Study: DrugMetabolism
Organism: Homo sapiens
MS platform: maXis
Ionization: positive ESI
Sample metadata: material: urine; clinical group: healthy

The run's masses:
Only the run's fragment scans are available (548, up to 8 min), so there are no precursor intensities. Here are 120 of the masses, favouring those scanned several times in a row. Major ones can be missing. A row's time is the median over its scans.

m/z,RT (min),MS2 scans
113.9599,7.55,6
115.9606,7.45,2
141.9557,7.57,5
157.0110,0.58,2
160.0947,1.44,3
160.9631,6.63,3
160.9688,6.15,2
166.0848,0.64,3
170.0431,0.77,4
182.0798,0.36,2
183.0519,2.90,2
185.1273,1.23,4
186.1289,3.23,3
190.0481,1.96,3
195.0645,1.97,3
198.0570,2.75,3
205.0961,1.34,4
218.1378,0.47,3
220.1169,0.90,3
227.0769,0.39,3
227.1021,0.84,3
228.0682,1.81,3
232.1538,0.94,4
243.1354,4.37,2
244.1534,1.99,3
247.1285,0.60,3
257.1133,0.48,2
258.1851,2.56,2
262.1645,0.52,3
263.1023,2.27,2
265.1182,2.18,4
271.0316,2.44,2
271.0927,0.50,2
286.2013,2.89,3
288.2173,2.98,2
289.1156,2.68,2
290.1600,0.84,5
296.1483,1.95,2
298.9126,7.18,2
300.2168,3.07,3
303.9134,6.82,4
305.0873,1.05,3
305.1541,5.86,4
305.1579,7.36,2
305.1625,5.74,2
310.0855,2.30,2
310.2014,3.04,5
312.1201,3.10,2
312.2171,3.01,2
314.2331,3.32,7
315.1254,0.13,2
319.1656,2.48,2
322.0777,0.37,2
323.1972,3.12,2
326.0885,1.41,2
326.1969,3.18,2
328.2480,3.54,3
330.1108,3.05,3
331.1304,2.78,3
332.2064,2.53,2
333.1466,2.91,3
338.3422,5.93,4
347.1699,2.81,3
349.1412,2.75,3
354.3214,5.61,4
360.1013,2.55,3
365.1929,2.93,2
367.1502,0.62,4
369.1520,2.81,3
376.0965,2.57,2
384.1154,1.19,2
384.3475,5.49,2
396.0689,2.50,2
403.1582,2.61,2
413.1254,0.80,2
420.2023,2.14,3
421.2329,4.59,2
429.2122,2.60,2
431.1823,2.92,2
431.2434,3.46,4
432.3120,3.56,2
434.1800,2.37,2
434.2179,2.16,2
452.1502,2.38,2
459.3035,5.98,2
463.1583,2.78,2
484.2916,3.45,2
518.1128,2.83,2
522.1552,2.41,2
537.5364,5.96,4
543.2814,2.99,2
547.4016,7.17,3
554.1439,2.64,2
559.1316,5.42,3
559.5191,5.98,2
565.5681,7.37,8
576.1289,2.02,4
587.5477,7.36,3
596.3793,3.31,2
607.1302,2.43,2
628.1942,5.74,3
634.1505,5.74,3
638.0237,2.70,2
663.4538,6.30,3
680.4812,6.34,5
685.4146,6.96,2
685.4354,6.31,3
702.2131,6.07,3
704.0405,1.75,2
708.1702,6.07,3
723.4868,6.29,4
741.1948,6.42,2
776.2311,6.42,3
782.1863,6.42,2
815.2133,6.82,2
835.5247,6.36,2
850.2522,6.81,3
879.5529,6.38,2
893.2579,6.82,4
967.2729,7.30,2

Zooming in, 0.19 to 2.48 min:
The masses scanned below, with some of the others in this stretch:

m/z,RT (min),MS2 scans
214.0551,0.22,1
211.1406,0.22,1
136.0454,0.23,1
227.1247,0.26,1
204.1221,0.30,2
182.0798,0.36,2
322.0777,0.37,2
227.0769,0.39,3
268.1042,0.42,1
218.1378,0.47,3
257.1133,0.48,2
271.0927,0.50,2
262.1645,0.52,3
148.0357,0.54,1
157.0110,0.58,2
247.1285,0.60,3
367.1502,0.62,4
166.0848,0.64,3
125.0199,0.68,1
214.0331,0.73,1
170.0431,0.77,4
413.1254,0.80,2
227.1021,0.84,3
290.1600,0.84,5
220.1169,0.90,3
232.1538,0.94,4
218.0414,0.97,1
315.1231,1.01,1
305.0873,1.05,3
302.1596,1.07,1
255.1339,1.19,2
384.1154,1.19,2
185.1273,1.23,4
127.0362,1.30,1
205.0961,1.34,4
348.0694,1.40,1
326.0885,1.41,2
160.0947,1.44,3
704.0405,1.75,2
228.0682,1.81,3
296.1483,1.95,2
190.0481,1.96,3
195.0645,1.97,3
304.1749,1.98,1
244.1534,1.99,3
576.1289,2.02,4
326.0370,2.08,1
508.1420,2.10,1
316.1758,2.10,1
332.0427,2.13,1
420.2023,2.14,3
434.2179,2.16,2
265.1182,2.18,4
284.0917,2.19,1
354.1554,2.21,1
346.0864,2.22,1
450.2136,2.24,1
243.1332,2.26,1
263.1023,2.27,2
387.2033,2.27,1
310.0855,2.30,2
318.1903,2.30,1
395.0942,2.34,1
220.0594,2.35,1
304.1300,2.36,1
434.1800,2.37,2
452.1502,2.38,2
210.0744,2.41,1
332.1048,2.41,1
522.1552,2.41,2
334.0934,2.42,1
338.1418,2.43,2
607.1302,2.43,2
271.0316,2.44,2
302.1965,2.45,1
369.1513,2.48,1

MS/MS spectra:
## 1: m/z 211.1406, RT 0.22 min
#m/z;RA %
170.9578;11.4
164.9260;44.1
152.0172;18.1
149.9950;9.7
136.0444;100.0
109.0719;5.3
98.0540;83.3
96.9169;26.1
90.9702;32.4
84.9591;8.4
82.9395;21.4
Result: The ion is C9H20N2NaO2+. Another ion of the same compound would help confirm this. Much of the strong signal is not assigned to this ion.

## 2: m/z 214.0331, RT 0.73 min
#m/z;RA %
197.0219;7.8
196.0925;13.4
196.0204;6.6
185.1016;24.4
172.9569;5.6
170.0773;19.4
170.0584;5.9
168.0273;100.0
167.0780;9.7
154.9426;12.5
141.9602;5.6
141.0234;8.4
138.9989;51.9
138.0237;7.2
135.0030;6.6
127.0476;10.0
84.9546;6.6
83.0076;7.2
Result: The ion is C8H8NO6+. This scan alone may not settle the call. Much of the strong signal is not assigned to this ion.

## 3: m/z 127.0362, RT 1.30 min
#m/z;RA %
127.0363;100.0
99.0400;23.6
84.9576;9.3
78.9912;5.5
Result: Best ion formula, uncertain: C4H8NaO3+.
Structure candidates for C4H8O3 [M+Na]+, most likely first:
- Methyl lactate, COC(=O)C(C)O, p=0.31
- other, p=0.69
Assigned peaks:
- 127.0363 C4H8NaO3+ precursor
- 99.0400 C3H8NaO2+ loss of CO

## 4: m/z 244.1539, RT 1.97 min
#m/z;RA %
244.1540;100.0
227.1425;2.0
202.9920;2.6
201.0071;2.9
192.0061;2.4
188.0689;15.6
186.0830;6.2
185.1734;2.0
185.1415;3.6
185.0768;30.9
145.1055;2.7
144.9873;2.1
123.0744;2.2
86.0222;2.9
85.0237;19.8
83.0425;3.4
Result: The ion is C12H22NO4+. This scan alone may not settle the call.

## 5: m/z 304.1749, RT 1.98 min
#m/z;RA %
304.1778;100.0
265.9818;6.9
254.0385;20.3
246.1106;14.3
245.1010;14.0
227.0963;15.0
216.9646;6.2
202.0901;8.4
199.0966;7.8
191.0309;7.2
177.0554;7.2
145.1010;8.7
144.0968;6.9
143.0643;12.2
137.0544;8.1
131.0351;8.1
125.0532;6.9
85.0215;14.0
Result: Mass differences fit C3H9N to 245.1010. Small ions: 145.1010 C11H13+.

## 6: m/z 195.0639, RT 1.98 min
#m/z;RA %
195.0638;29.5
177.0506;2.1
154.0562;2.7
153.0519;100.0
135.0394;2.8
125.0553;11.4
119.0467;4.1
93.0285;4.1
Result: The ion is C10H11O4+. This scan alone may not settle the call. Much of the strong signal is not assigned to this ion.

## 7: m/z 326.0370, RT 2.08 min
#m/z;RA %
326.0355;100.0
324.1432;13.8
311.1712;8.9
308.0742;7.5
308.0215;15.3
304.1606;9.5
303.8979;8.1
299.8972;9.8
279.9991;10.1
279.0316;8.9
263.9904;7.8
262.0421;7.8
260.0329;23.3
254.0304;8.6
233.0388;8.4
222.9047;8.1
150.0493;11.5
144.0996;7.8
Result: Best ion formula, uncertain: C11H12N5O3S2+. This scan alone may not settle the call.

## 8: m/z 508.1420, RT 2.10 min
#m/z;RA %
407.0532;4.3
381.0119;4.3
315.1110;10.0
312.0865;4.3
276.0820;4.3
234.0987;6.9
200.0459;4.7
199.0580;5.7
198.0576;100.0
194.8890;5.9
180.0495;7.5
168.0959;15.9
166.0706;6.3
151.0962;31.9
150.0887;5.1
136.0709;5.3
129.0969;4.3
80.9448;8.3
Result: Best ion formula, uncertain: C22H26N3O9S+.
Structure candidates for C22H25N3O9S [M+H]+, most likely first:
- COc1c(C)cnc(CS(=O)c2nc3ccc(OC4OC(C(=O)O)C(O)C(O)C4O)cc3[nH]2)c1C (in silico), p=0.14
- other, p=0.86
Assigned peaks:
- 407.0532 C17H15N2O8S+
- 198.0576 C9H12NO2S+
- 180.0495 C5H10NO6+
- 166.0706 C5H12NO5+
- 151.0962 C6H15O4+
- 136.0709 C3H10N3O3+

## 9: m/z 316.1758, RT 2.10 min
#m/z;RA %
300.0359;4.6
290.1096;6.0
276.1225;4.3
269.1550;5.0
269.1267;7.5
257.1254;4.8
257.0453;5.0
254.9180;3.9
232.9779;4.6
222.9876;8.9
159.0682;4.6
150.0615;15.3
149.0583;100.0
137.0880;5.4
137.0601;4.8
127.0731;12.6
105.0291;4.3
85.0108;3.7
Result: Likely 2-[2-[2-(2-hydroxyethoxy)ethoxy]ethoxy]ethyl benzoate, O=C(OCCOCCOCCOCCO)c1ccccc1 (C15H22O6, [M+NH4]+).
Structure candidates for C15H22O6 [M+NH4]+, most likely first:
- 2-[2-[2-(2-hydroxyethoxy)ethoxy]ethoxy]ethyl benzoate, O=C(OCCOCCOCCOCCO)c1ccccc1, p=0.71
- other, p=0.29
Assigned peaks:
- 149.0583 C9H9O2+ (piece *CCOC(=O)c1ccccc1)
- 137.0601 C8H9O2+ (piece *COC(=O)c1ccccc1)
- 127.0731 C7H11O2+

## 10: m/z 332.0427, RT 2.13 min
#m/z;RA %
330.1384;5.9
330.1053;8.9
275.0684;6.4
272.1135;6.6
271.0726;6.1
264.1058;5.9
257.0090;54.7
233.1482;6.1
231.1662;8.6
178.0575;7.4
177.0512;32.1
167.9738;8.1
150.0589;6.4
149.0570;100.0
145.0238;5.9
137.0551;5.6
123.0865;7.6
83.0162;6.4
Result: Best ion formula, uncertain: C12H14NO8S+. Much of the strong signal is not assigned to this ion.

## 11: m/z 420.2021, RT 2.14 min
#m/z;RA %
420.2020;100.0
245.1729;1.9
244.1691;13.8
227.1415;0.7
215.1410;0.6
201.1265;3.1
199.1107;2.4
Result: [M+H]+ of C22H29NO7; a weak lead is O=C(O)C1OC(Oc2ccc3c(c2)C24CCCCC2C(C3)NCC4)C(O)C(O)C1O or something close to it. Class: Morphinans.
Assigned peaks:
- 420.2020 C22H30NO7+ precursor
- 244.1691 C16H22NO+
- 227.1415 C16H19O+
- 215.1410 C15H19O+
- 201.1265 C14H17O+
- 199.1107 C14H15O+

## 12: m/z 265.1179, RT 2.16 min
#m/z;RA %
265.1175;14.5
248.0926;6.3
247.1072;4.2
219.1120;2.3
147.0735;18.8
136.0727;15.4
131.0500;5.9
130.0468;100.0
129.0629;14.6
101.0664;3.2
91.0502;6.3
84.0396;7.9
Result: The ion is C13H17N2O4+. This scan alone may not settle the call. Much of the strong signal is not assigned to this ion.

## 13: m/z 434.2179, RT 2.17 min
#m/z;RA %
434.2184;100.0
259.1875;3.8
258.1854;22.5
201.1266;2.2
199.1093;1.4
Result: [M+H]+ of C23H31NO7; a weak lead is dextrorphan O-glucuronide, CN1CCC23CCCCC2C1Cc1ccc(OC2OC(C(=O)O)C(O)C(O)C2O)cc13 or something close to it. Class: Morphinans.
Assigned peaks:
- 434.2184 C23H32NO7+ precursor
- 258.1854 C17H24NO+
- 201.1266 C14H17O+
- 199.1093 C14H15O+

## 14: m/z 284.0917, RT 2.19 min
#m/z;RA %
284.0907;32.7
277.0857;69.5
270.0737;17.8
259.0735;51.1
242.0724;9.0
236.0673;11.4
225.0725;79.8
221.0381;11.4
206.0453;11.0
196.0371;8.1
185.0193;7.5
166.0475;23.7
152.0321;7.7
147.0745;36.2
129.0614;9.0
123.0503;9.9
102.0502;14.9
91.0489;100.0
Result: Mass differences fit C6H6 to 206.0453. Small ions: 147.0745 C5H11N2O3+.

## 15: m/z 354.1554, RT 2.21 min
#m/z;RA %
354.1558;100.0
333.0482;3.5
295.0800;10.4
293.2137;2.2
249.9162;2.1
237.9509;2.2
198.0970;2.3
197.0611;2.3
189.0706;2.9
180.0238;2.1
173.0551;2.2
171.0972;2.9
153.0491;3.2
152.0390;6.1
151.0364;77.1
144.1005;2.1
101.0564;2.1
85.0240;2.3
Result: Best ion formula, uncertain: C17H24NO7+. This scan alone may not settle the call.

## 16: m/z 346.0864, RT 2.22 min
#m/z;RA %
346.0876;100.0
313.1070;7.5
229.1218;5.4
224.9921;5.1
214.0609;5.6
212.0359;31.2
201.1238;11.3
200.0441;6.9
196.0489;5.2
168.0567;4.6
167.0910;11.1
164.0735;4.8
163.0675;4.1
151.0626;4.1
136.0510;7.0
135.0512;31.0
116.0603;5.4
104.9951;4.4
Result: Likely formula C16H15N3O4S ([M+H]+, ion C16H16N3O4S+). Class: Benzimidazoles. This scan alone may not settle the call.
Structure candidates for C16H15N3O4S [M+H]+, most likely first:
- COc1c(C(=O)O)cnc(CSc2nc3ccc(O)cc3[nH]2)c1C (in silico), p=0.17
- other, p=0.83
Assigned peaks:
- 346.0876 C16H16N3O4S+ precursor
- 214.0609 C11H8N3O2+
- 212.0359 C9H10NO3S+
- 200.0441 C10H6N3O2+
- 196.0489 C11H6N3O+
- 136.0510 C6H6N3O+

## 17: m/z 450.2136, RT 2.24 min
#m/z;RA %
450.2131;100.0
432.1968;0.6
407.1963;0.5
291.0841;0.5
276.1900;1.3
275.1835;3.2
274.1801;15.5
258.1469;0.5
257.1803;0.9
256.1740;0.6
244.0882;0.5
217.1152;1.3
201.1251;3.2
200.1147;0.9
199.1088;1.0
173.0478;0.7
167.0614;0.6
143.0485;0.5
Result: Likely formula C23H31NO8 ([M+H]+, ion C23H32NO8+).
Structure candidates for C23H31NO8 [M+H]+, most likely first:
- C[N+]1([O-])CCC23CCCCC2C1Cc1ccc(OC2OC(C(=O)O)C(O)C(O)C2O)cc13 (in silico), p=0.11
- CN1CCC23CCCCC2C1C(O)c1ccc(OC2OC(C(=O)O)C(O)C(O)C2O)cc13, p=0.11
- other, p=0.78
Assigned peaks:
- 450.2131 C23H32NO8+ precursor
- 274.1801 C17H24NO2+
- 201.1251 C14H17O+
- 199.1088 C14H15O+

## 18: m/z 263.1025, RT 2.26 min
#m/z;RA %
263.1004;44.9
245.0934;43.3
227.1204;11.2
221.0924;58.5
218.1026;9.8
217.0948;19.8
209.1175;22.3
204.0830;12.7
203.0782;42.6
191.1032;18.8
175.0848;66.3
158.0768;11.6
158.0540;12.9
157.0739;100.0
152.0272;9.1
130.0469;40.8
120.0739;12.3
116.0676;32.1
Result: Likely formula C13H14N2O4 ([M+H]+, ion C13H15N2O4+). This scan alone may not settle the call.
Assigned peaks:
- 263.1004 C13H15N2O4+ precursor
- 245.0934 C13H13N2O3+ loss of H2O
- 221.0924 C11H13N2O3+ loss of C2H2O
- 217.0948 C12H13N2O2+ loss of CH2O2
- 175.0848 C10H11N2O+ loss of C3H4O3
- 157.0739 C10H9N2+

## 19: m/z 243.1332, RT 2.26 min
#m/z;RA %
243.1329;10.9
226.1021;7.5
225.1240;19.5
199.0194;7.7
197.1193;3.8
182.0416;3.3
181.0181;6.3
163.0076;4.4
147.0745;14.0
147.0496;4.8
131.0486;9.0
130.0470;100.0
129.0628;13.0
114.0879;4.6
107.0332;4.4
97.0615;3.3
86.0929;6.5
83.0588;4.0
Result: Likely formula C11H18N2O4 ([M+H]+, ion C11H19N2O4+). Much of the strong signal is not assigned to this ion.

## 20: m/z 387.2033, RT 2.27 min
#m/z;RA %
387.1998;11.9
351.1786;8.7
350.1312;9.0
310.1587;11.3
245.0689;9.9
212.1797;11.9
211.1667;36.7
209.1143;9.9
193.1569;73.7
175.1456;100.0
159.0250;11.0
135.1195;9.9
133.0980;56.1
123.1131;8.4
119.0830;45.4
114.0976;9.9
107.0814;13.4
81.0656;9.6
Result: Likely formula C19H30O8 ([M+H]+, ion C19H31O8+).
Assigned peaks:
- 387.1998 C19H31O8+ precursor
- 351.1786 C19H27O6+ loss of 2 H2O
- 211.1667 C13H23O2+
- 209.1143 C12H17O3+
- 193.1569 C13H21O+
- 175.1456 C13H19+

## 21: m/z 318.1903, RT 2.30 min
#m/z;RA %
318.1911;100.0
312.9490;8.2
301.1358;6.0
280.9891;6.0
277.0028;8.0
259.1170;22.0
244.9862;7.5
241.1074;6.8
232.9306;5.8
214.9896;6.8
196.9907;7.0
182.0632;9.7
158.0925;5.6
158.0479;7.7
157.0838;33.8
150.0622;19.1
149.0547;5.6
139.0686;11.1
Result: Best ion formula, uncertain: C15H28NO6+. This scan alone may not settle the call.

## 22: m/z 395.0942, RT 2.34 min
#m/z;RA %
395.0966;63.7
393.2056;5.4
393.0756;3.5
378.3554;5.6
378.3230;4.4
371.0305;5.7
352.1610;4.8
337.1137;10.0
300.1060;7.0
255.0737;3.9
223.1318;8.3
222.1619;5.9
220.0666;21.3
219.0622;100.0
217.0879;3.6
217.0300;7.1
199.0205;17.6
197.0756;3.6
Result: Likely formula C16H20O10 ([M+Na]+, ion C16H20NaO10+). Class: Organooxygen compounds.
Assigned peaks:
- 395.0966 C16H20NaO10+ precursor
- 219.0622 C10H12NaO4+
- 217.0300 C6H10NaO7+
- 199.0205 C6H8NaO6+

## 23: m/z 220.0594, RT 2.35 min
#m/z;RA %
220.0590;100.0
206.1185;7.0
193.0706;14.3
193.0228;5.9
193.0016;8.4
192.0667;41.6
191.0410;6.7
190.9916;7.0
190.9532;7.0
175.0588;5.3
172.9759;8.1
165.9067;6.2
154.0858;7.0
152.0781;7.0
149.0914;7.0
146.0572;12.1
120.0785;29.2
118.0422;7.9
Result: Best ion formula, uncertain: C11H10NO4+. This scan alone may not settle the call.

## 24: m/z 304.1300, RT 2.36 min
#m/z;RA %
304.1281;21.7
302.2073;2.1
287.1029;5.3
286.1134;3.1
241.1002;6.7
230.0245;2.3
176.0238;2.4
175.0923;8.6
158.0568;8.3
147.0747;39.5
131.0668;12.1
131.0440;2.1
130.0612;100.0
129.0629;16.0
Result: Tentatively indol-3-ylacetylglutamine, NC(=O)CCC(NC(=O)Cc1c[nH]c2ccccc12)C(=O)O (C15H17N3O4, [M+H]+). Class: Carboxylic acids and derivatives.
Structure candidates for C15H17N3O4 [M+H]+, most likely first:
- indol-3-ylacetylglutamine, NC(=O)CCC(NC(=O)Cc1c[nH]c2ccccc12)C(=O)O, p=0.64
- NC(=O)CCC(NC(=O)Cc1cc2ccccc2[nH]1)C(=O)O, p=0.05
- other, p=0.31
Assigned peaks:
- 304.1281 C15H18N3O4+ precursor
- 287.1029 C15H15N2O4+ loss of NH3
- 147.0747 C5H11N2O3+
- 130.0612 C4H8N3O2+

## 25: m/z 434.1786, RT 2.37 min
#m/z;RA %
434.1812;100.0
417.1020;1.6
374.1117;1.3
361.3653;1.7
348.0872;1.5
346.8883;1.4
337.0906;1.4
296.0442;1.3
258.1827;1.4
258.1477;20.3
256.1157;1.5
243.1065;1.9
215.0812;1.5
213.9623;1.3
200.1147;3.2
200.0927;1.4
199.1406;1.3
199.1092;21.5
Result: Mass differences fit C6H8O6 to 258.1477.

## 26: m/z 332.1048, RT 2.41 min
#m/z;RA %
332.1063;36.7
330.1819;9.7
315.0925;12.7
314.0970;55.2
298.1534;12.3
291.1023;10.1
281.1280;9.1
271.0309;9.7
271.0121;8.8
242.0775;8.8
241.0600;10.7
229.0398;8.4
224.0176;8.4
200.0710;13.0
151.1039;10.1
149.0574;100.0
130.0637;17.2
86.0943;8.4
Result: Tentatively COc1c(C)cnc(CS(=O)c2nc3ccc(O)cc3[nH]2)c1C (C16H17N3O3S, [M+H]+). This scan alone may not settle the call.
Structure candidates for C16H17N3O3S [M+H]+, most likely first:
- COc1c(C)cnc(CS(=O)c2nc3ccc(O)cc3[nH]2)c1C, p=0.64
- other, p=0.36
Assigned peaks:
- 332.1063 C16H18N3O3S+ precursor
- 314.0970 C16H16N3O2S+ loss of H2O
- 241.0600 C13H9N2O3+ loss of C3H9NS
- 229.0398 C12H9N2OS+
- 130.0637 C9H8N+

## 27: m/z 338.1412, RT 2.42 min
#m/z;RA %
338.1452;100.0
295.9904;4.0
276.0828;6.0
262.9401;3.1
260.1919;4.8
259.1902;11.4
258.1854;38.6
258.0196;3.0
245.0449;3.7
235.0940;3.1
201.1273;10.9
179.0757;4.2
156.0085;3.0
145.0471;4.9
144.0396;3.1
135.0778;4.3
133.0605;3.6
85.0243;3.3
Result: Likely formula C17H23NO4S ([M+H]+, ion C17H24NO4S+). Class: Morphinans. This scan alone may not settle the call.
Structure candidates for C17H23NO4S [M+H]+, most likely first:
- CN1CCC23CCCCC2C1Cc1ccc(OS(=O)(=O)O)cc13 (in silico), p=0.13
- other, p=0.87
Assigned peaks:
- 258.1854 C17H24NO+ loss of SO3
- 235.0940 C13H15O4+
- 201.1273 C14H17O+

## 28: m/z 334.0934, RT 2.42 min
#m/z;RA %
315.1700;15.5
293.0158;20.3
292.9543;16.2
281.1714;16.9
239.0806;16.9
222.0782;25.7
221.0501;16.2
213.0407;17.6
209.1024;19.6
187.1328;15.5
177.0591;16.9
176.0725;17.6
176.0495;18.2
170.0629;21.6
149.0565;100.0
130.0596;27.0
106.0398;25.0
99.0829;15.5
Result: Best ion formula, uncertain: C16H16NO7+. This scan alone may not settle the call. Much of the strong signal is not assigned to this ion.

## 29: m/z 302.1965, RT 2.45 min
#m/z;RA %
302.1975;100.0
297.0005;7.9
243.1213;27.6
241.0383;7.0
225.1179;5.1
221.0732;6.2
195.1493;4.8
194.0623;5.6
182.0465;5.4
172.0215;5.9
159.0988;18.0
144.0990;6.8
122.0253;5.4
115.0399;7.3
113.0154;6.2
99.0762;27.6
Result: The ion is C15H28NO5+. This scan alone may not settle the call.

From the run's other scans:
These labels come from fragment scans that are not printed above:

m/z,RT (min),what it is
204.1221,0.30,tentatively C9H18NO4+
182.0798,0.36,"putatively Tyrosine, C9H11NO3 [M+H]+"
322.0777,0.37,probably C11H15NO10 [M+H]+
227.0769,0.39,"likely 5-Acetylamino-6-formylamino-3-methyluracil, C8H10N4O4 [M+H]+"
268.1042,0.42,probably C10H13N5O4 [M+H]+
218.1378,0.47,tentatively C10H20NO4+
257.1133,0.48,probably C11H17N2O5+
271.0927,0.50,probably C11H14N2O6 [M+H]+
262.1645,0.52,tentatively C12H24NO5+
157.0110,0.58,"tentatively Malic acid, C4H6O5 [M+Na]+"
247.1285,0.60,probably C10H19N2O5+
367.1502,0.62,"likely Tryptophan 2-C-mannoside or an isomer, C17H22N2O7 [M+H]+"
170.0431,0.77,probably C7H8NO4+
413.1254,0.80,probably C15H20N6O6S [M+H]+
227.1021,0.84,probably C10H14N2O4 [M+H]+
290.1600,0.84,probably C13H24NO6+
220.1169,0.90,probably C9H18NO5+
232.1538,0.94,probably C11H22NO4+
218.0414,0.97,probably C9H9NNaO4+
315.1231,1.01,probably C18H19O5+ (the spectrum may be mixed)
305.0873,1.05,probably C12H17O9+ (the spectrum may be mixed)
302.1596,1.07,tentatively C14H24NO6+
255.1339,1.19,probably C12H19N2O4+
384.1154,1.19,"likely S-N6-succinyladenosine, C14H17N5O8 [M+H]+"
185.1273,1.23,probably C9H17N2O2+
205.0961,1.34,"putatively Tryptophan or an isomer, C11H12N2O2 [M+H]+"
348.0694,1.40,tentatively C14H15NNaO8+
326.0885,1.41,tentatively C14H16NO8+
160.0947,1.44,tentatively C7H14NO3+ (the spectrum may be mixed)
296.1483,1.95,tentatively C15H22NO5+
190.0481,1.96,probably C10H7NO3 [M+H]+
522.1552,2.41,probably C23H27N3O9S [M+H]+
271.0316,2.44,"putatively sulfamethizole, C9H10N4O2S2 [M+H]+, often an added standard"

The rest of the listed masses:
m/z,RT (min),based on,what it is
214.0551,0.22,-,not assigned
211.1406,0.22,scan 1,probably C9H20N2NaO2+ (the spectrum may be mixed)
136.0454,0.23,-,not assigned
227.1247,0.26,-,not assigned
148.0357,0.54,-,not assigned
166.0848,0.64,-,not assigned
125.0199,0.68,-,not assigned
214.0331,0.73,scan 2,probably C8H8NO6+ (the spectrum may be mixed)
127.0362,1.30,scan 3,tentatively C4H8NaO3+
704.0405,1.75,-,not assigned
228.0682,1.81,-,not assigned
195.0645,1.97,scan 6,probably C10H11O4+ (the spectrum may be mixed)
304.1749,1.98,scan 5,not assigned
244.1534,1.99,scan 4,probably C12H22NO4+
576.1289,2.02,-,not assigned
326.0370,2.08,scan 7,tentatively C11H12N5O3S2+
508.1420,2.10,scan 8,tentatively C22H26N3O9S+
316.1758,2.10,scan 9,"likely 2-[2-[2-(2-hydroxyethoxy)ethoxy]ethoxy]ethyl benzoate, C15H22O6 [M+NH4]+, usually a lab contaminant"
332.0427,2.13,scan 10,tentatively C12H14NO8S+ (the spectrum may be mixed)
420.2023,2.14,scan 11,"tentatively O=C(O)C1OC(Oc2ccc3c(c2)C24CCCCC2C(C3)NCC4)C(O)C(O)C1O or an isomer, C22H29NO7 [M+H]+"
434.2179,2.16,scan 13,"tentatively dextrorphan O-glucuronide or an isomer, C23H31NO7 [M+H]+"
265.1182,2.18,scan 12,probably C13H17N2O4+ (the spectrum may be mixed)
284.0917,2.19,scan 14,not assigned
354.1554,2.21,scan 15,tentatively C17H24NO7+
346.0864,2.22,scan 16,probably C16H15N3O4S [M+H]+
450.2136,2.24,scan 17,probably C23H31NO8 [M+H]+
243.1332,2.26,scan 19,probably C11H18N2O4 [M+H]+ (the spectrum may be mixed)
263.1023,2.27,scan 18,probably C13H14N2O4 [M+H]+
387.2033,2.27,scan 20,probably C19H30O8 [M+H]+
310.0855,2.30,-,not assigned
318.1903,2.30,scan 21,tentatively C15H28NO6+
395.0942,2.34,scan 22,probably C16H20O10 [M+Na]+
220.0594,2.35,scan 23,tentatively C11H10NO4+
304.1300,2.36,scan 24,"tentatively indol-3-ylacetylglutamine, C15H17N3O4 [M+H]+"
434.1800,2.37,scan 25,not assigned
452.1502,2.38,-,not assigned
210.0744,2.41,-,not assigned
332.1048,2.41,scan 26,"tentatively COc1c(C)cnc(CS(=O)c2nc3ccc(O)cc3[nH]2)c1C, C16H17N3O3S [M+H]+"
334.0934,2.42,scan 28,tentatively C16H16NO7+ (the spectrum may be mixed)
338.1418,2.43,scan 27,probably C17H23NO4S [M+H]+
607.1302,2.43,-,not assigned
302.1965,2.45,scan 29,probably C15H28NO5+
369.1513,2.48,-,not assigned